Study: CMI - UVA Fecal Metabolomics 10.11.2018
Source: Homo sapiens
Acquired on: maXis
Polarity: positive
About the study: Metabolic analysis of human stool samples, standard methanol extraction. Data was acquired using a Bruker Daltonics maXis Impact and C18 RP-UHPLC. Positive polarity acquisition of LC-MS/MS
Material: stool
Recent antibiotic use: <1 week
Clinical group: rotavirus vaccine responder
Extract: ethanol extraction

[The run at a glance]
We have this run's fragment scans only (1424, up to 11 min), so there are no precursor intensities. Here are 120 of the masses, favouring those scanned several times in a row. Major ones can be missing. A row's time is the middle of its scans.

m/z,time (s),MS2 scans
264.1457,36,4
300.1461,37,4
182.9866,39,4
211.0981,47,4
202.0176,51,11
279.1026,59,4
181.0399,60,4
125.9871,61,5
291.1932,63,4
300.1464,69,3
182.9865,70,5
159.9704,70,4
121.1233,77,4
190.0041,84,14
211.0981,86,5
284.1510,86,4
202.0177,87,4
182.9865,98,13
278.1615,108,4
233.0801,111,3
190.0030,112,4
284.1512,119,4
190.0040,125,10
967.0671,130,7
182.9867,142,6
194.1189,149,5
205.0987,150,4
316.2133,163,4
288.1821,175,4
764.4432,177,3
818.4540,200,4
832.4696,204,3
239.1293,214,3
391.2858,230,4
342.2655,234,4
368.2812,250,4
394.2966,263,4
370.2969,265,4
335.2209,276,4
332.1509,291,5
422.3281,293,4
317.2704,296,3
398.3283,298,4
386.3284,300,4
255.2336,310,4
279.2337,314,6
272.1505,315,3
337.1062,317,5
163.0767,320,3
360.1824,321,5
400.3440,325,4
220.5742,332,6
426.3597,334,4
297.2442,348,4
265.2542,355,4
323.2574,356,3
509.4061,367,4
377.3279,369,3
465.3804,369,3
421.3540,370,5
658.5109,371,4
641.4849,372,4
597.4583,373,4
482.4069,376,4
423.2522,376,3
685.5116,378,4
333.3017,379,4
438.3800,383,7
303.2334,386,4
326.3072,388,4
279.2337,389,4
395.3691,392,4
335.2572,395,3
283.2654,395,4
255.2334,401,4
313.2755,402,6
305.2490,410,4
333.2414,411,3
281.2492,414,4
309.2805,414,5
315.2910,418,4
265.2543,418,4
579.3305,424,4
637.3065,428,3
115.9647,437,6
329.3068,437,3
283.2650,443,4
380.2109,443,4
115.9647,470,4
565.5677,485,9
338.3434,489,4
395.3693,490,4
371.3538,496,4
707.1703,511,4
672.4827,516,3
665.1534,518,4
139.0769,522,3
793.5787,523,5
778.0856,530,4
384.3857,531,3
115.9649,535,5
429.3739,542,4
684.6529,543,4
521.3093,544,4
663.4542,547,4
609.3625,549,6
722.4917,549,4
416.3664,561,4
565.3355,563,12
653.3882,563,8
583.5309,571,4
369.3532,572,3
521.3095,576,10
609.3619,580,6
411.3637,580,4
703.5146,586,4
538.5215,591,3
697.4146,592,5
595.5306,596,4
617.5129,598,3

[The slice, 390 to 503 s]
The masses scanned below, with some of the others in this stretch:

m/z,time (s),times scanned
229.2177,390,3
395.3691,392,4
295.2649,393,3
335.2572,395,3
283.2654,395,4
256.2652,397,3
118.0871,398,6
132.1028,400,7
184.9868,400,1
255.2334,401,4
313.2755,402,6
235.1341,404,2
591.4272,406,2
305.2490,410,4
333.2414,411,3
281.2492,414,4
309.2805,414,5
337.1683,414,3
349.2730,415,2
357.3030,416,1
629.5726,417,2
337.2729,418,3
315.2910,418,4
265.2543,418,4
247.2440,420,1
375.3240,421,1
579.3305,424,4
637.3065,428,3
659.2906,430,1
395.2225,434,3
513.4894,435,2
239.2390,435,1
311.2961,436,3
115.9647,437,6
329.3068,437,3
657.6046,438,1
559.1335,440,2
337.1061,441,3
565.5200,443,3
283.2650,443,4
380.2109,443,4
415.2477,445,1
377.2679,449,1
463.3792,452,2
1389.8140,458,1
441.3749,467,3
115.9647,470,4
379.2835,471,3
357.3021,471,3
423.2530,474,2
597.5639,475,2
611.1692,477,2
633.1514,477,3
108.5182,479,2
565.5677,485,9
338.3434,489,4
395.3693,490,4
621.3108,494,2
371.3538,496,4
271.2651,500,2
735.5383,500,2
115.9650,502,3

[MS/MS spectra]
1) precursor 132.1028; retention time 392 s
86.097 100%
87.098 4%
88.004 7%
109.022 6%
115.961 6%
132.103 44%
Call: [M+H]+ of C6H13NO2; a weak lead is Leucine, CC(C)CC(N)C(=O)O or something close to it. Class: Carboxylic acids and derivatives.
Assigned peaks:
- 86.097 C5H12N+ loss of CH2O2
- 132.103 precursor

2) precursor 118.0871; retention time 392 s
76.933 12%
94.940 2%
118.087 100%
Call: Tentative composition C5H12NO2+. A better scan would help confirm this.

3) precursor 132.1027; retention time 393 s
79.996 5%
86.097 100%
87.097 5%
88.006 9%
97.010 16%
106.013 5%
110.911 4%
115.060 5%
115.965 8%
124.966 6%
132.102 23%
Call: [M+H]+ of C6H13NO2; a weak lead is Leucine, CC(C)CC(N)C(=O)O or something close to it. Class: Carboxylic acids and derivatives.
Assigned peaks:
- 86.097 C5H12N+ loss of CH2O2
- 132.102 precursor

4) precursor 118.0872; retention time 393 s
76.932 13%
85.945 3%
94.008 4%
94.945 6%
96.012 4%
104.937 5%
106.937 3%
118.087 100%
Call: Ion formula C5H12NO2+; adduct and structure open. A better scan would help confirm this.

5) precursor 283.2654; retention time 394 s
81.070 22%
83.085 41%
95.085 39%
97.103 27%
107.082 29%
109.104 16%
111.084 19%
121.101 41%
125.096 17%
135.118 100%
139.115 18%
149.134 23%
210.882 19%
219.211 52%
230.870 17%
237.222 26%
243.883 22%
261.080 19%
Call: Tentatively the lipid FA 16:1 ethyl ester (C18H34O2, [M+H]+).

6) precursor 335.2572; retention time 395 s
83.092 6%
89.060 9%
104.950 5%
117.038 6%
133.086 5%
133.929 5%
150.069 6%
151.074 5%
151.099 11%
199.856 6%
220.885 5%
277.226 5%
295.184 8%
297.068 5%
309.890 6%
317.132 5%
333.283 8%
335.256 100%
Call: Tentative composition C19H36NaO3+. This ion alone may not settle the call.

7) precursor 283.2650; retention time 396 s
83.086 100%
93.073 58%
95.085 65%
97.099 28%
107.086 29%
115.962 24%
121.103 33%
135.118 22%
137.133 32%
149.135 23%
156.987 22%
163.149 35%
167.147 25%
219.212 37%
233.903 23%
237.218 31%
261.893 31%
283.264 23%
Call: Ion formula C18H35O2+; adduct and structure open. Much of the strong signal is not assigned to this ion.

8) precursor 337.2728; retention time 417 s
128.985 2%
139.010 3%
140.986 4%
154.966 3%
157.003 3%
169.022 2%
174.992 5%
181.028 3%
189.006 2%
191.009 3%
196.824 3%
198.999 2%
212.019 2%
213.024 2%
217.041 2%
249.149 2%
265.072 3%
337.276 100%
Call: Ion formula C19H38NaO3+; adduct and structure open. This ion alone may not settle the call.

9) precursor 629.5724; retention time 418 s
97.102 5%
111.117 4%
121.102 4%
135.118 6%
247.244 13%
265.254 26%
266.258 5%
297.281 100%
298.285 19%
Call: Ion formula C38H77O6+; adduct and structure open. Class: Fatty Acyls.
Assigned peaks:
- 97.102 C7H13+
- 111.117 C8H15+
- 121.102 C9H13+
- 135.118 C10H15+
- 247.244 C18H31+
- 265.254 C18H33O+
- 297.281 C19H37O2+

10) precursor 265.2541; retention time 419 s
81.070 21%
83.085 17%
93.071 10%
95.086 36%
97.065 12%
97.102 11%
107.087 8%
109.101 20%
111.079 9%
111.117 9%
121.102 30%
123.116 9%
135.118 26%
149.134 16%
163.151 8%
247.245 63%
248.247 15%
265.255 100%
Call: Ion formula C18H33O+; adduct and structure open. Class: Fatty Acyls.
Assigned peaks:
- 81.070 C6H9+
- 93.071 C7H9+
- 95.086 C7H11+
- 97.065 C6H9O+
- 97.102 C7H13+
- 107.087 C8H11+
- 109.101 C8H13+
- 111.117 C8H15+
- 121.102 C9H13+
- 135.118 C10H15+
- 149.134 C11H17+
- 247.245 C18H31+ loss of H2O
- 265.255 precursor

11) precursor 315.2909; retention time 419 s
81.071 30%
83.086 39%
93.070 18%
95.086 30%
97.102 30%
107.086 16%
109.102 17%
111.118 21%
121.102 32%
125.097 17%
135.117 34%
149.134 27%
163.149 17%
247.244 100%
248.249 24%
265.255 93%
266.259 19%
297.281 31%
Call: Ion C19H39O3+, likely [M+H]+ of C19H38O3; structure open. Class: Fatty Acyls.
Assigned peaks:
- 81.071 C6H9+
- 83.086 C6H11+
- 93.070 C7H9+
- 95.086 C7H11+
- 97.102 C7H13+
- 107.086 C8H11+
- 109.102 C8H13+
- 111.118 C8H15+
- 121.102 C9H13+
- 125.097 C8H13O+
- 135.117 C10H15+
- 149.134 C11H17+
- 163.149 C12H19+
- 247.244 C18H31+
- 265.255 C18H33O+
- 297.281 C19H37O2+ loss of H2O

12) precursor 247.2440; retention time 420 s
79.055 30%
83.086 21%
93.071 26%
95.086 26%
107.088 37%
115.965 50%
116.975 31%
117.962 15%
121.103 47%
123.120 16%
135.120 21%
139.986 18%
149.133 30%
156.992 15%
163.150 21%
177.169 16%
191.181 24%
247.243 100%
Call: Ion formula C18H31+; adduct and structure open.

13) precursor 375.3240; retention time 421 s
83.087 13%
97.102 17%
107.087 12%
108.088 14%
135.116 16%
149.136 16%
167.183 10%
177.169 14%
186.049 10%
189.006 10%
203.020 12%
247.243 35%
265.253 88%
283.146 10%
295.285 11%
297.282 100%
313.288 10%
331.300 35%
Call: Ranked ion formulas (unconfirmed): C20H43N2O4+, score 0.52. Assuming C20H43N2O4+: assigned product ions: 331.300 C18H39N2O3+, 313.288 C18H37N2O2+, 297.282 C19H37O2+, 265.253 C18H33O+, 247.243 C18H31+, 107.087 C8H11+, 97.102 C7H13+, 83.087 C6H11+. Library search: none.

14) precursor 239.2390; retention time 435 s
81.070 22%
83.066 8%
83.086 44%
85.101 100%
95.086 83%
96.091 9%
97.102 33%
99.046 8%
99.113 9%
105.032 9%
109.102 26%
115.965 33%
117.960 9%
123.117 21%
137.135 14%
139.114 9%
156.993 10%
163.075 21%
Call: Ion formula C16H31O+; adduct and structure open. Class: Fatty Acyls. May be an in-source fragment.
Assigned peaks:
- 81.070 C6H9+
- 83.086 C6H11+
- 85.101 C6H13+
- 95.086 C7H11+
- 97.102 C7H13+
- 109.102 C8H13+
- 123.117 C9H15+
- 139.114 C9H15O+

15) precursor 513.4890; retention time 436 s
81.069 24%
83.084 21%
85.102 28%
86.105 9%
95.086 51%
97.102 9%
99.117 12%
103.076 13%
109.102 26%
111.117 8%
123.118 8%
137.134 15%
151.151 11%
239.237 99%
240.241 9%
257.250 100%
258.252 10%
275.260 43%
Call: Ion formula C32H65O4+; adduct and structure open.
Assigned peaks:
- 81.069 C6H9+
- 85.102 C6H13+
- 95.086 C7H11+
- 97.102 C7H13+
- 99.117 C7H15+
- 103.076 C5H11O2+
- 109.102 C8H13+
- 111.117 C8H15+
- 123.118 C9H15+
- 137.134 C10H17+
- 239.237 C16H31O+
- 257.250 C16H33O2+
- 275.260 C16H35O3+

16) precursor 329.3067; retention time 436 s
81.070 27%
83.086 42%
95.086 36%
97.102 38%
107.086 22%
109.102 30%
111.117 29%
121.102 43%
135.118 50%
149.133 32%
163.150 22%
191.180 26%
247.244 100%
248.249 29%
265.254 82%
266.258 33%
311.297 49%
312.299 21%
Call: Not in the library, but it fragments like FA 18:1 ethyl ester offset by +18.0106 = +H2O. Ion formula C20H41O3+. Likely change: water added: a hydrated form, or a less dehydrated ion of the same compound. The link is tentative.
Assigned peaks:
- 81.070 C6H9+
- 83.086 C6H11+
- 95.086 C7H11+
- 97.102 C7H13+
- 107.086 C8H11+
- 109.102 C8H13+
- 111.117 C8H15+
- 121.102 C9H13+
- 135.118 C10H15+
- 149.133 C11H17+
- 163.150 C12H19+
- 247.244 C18H31+
- 265.254 C18H33O+
- 311.297 C20H39O2+ loss of H2O

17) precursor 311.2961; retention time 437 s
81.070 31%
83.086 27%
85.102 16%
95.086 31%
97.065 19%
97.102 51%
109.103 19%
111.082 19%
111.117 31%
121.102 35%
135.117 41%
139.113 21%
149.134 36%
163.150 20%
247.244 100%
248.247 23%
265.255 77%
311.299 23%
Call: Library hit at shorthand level: FA 18:1 ethyl ester | C20H38O2 | [M+H]+. Class: fatty acid ester.
Assigned peaks:
- 81.070 C6H9+
- 83.086 C6H11+
- 85.102 C6H13+
- 95.086 C7H11+
- 97.065 C6H9O+
- 97.102 C7H13+
- 109.103 C8H13+
- 111.082 C7H11O+
- 111.117 C8H15+
- 121.102 C9H13+
- 135.117 C10H15+
- 139.113 C9H15O+
- 149.134 C11H17+
- 163.150 C12H19+
- 247.244 C18H31+
- 265.255 C18H33O+ loss of C2H6O
- 311.299 precursor

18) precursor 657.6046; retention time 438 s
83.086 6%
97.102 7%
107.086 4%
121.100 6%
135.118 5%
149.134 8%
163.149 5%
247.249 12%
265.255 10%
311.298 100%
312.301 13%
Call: Ion formula C40H81O6+; adduct and structure open. Class: Fatty Acyls.
Assigned peaks:
- 83.086 C6H11+
- 97.102 C7H13+
- 107.086 C8H11+
- 135.118 C10H15+
- 149.134 C11H17+
- 163.149 C12H19+
- 265.255 C18H33O+
- 311.298 C20H39O2+

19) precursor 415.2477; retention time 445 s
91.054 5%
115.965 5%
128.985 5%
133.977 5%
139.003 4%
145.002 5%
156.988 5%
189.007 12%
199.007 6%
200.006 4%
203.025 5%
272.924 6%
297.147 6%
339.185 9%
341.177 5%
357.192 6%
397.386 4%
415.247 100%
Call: Fragments with one fitting formula: 91.054 C7H7+. Often a marker: 91.054 (benzyl or tropylium); isomers are possible. No formula scored well. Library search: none.

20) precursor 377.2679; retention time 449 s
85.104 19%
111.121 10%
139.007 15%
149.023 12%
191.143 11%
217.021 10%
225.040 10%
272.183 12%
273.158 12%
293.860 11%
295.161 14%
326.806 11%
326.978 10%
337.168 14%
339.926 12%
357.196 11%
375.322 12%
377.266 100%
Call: No formula scored well. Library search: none.

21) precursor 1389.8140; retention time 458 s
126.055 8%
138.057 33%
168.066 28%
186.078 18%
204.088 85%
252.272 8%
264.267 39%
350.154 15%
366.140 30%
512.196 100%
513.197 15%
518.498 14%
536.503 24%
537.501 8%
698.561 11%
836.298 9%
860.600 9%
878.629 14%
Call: [M+H]+ of C66H120N2O28; a weak lead is Fuc-GA1 t18:0/16:1, CCCCCCC=CCCCCCCCC(=O)NC(COC1OC(CO)C(OC2OC(CO)C(OC3OC(CO)C(O)C(OC4OC(CO)C(O)C(O)C4OC4OC(C)C(O)C(O)C4O)C3NC(C)=O)C(O)C2O)C(O)C1O)C(O)C(O)CCCCCCCCCCCCCC or something close to it. Class: Sphingolipids.
Chance of each structure for C66H120N2O28 [M+H]+:
- 0.15 Fuc-GA1 t18:0/16:1, CCCCCCC=CCCCCCCCC(=O)NC(COC1OC(CO)C(OC2OC(CO)C(OC3OC(CO)C(O)C(OC4OC(CO)C(O)C(O)C4OC4OC(C)C(O)C(O)C4O)C3NC(C)=O)C(O)C2O)C(O)C1O)C(O)C(O)CCCCCCCCCCCCCC
- 0.85 not listed
Assigned peaks:
- 126.055 C6H8NO2+
- 138.057 C7H8NO2+
- 168.066 C8H10NO3+
- 186.078 C8H12NO4+
- 204.088 C8H14NO5+
- 252.272 C17H34N+
- 350.154 C22H22O4+•
- 366.140 C14H24NO10+
- 512.196 C27H30NO9+
- 518.498 C34H64NO2+
- 878.629 C46H88NO14+

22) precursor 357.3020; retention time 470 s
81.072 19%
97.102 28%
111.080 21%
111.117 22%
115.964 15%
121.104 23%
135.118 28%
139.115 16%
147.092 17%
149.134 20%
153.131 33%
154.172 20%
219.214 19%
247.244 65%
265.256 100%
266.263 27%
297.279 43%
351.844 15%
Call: Ion formula C21H41O4+; adduct and structure open.
Assigned peaks:
- 81.072 C6H9+
- 97.102 C7H13+
- 111.080 C7H11O+
- 111.117 C8H15+
- 135.118 C10H15+
- 149.134 C11H17+
- 247.244 C18H31+
- 265.256 C18H33O+ loss of C3H8O3
- 297.279 C19H37O2+ loss of C2H4O2

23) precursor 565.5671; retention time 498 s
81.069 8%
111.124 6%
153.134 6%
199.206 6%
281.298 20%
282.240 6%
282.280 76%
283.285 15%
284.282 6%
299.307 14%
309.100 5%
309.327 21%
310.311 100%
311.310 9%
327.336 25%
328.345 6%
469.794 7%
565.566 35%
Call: Likely N-[2-(hexadecanoylamino)ethyl]octadecanamide, CCCCCCCCCCCCCCCCCC(=O)NCCNC(=O)CCCCCCCCCCCCCCC or a close isomer (C36H72N2O2, [M+H]+).
Assigned peaks:
- 81.069 C6H9+
- 199.206 C13H27O+
- 281.298 C18H37N2+
- 282.280 C18H36NO+
- 299.307 C18H39N2O+
- 309.327 C20H41N2+
- 310.311 C20H40NO+
- 311.310 C19H39N2O+
- 565.566 precursor

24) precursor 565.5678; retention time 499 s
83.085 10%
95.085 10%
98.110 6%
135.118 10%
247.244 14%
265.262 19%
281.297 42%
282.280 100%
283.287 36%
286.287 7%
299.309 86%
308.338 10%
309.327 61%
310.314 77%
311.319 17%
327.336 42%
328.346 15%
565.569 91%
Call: Likely N-[2-(hexadecanoylamino)ethyl]octadecanamide, CCCCCCCCCCCCCCCCCC(=O)NCCNC(=O)CCCCCCCCCCCCCCC or a close isomer (C36H72N2O2, [M+H]+).
Assigned peaks:
- 83.085 C6H11+
- 95.085 C7H11+
- 135.118 C10H15+
- 247.244 C18H31+
- 281.297 C18H37N2+
- 282.280 C18H36NO+
- 299.309 C18H39N2O+
- 309.327 C20H41N2+
- 310.314 C20H40NO+
- 565.569 precursor

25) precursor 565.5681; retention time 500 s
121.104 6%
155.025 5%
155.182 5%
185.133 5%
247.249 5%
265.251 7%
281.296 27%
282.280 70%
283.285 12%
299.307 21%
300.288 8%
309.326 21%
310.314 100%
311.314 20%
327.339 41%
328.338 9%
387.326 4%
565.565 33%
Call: Likely N-[2-(hexadecanoylamino)ethyl]octadecanamide, CCCCCCCCCCCCCCCCCC(=O)NCCNC(=O)CCCCCCCCCCCCCCC or a close isomer (C36H72N2O2, [M+H]+).
Assigned peaks:
- 185.133 C14H17+
- 281.296 C18H37N2+
- 282.280 C18H36NO+
- 299.307 C18H39N2O+
- 309.326 C20H41N2+
- 310.314 C20H40NO+
- 327.339 C20H43N2O+
- 565.565 precursor

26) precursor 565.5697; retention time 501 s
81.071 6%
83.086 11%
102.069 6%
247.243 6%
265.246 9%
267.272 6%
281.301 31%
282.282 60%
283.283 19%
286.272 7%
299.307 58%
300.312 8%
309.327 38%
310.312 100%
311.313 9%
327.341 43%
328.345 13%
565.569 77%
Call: [M+H]+ of C36H72N2O2; a weak lead is N-[2-(hexadecanoylamino)ethyl]octadecanamide, CCCCCCCCCCCCCCCCCC(=O)NCCNC(=O)CCCCCCCCCCCCCCC or something close to it.
Assigned peaks:
- 81.071 C6H9+
- 83.086 C6H11+
- 247.243 C18H31+
- 267.272 C18H35O+
- 282.282 C18H36NO+
- 299.307 C18H39N2O+
- 309.327 C20H41N2+
- 310.312 C20H40NO+
- 327.341 C20H43N2O+
- 565.569 precursor

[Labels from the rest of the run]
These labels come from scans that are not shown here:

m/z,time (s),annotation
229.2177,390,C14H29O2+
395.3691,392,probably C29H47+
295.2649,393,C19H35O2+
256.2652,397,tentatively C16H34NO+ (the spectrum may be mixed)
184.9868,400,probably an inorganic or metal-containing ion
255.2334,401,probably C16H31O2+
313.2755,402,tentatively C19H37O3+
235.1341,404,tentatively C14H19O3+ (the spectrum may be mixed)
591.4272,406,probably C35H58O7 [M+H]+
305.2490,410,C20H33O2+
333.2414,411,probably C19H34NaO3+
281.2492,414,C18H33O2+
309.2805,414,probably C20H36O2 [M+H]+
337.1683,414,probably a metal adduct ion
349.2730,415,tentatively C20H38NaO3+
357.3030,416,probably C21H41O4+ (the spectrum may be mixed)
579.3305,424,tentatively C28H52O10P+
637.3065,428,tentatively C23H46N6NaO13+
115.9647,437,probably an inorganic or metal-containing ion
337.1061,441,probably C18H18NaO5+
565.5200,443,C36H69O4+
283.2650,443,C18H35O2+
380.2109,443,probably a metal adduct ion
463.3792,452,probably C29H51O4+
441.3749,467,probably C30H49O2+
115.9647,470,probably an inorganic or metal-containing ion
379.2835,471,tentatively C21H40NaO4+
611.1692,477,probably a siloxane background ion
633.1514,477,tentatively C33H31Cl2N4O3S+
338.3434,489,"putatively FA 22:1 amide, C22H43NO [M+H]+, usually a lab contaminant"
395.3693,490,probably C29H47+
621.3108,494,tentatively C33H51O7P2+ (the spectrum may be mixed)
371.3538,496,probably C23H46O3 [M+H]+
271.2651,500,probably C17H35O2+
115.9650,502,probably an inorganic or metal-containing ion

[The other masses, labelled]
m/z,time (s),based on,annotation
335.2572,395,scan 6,tentatively C19H36NaO3+
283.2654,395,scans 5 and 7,"tentatively FA 16:1 ethyl ester, C18H34O2 [M+H]+"
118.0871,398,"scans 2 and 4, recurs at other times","tentatively C5H12NO2+ (perhaps background, or a peak's tail)"
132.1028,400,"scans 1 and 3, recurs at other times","tentatively Leucine or an isomer, C6H13NO2 [M+H]+ (perhaps background, or a peak's tail)"
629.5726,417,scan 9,C38H77O6+
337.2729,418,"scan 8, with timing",probably [M+Na]+ of the molecule that gives 315.2910 (C19H38O3)
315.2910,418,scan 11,probably C19H38O3 [M+H]+
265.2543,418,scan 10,C18H33O+
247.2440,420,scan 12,probably C18H31+
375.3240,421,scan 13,unknown
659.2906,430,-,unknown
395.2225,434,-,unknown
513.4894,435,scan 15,C32H65O4+
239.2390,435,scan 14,C16H31O+
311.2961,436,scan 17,"putatively FA 18:1 ethyl ester, C20H38O2 [M+H]+"
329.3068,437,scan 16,C20H41O3+
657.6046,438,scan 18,C40H81O6+
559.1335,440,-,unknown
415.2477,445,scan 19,unknown
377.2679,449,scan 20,unknown
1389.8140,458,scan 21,"tentatively Fuc-GA1 t18:0/16:1 or an isomer, C66H120N2O28 [M+H]+"
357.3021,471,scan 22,C21H41O4+
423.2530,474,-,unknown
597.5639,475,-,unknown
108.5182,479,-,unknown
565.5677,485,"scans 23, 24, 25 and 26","likely N-[2-(hexadecanoylamino)ethyl]octadecanamide or an isomer, C36H72N2O2 [M+H]+, usually a lab contaminant"
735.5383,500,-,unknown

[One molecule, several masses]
- At 418 s, 2 masses probably come from one molecule, C19H38O3: 315.2910 [M+H]+ and 337.2729 [M+Na]+.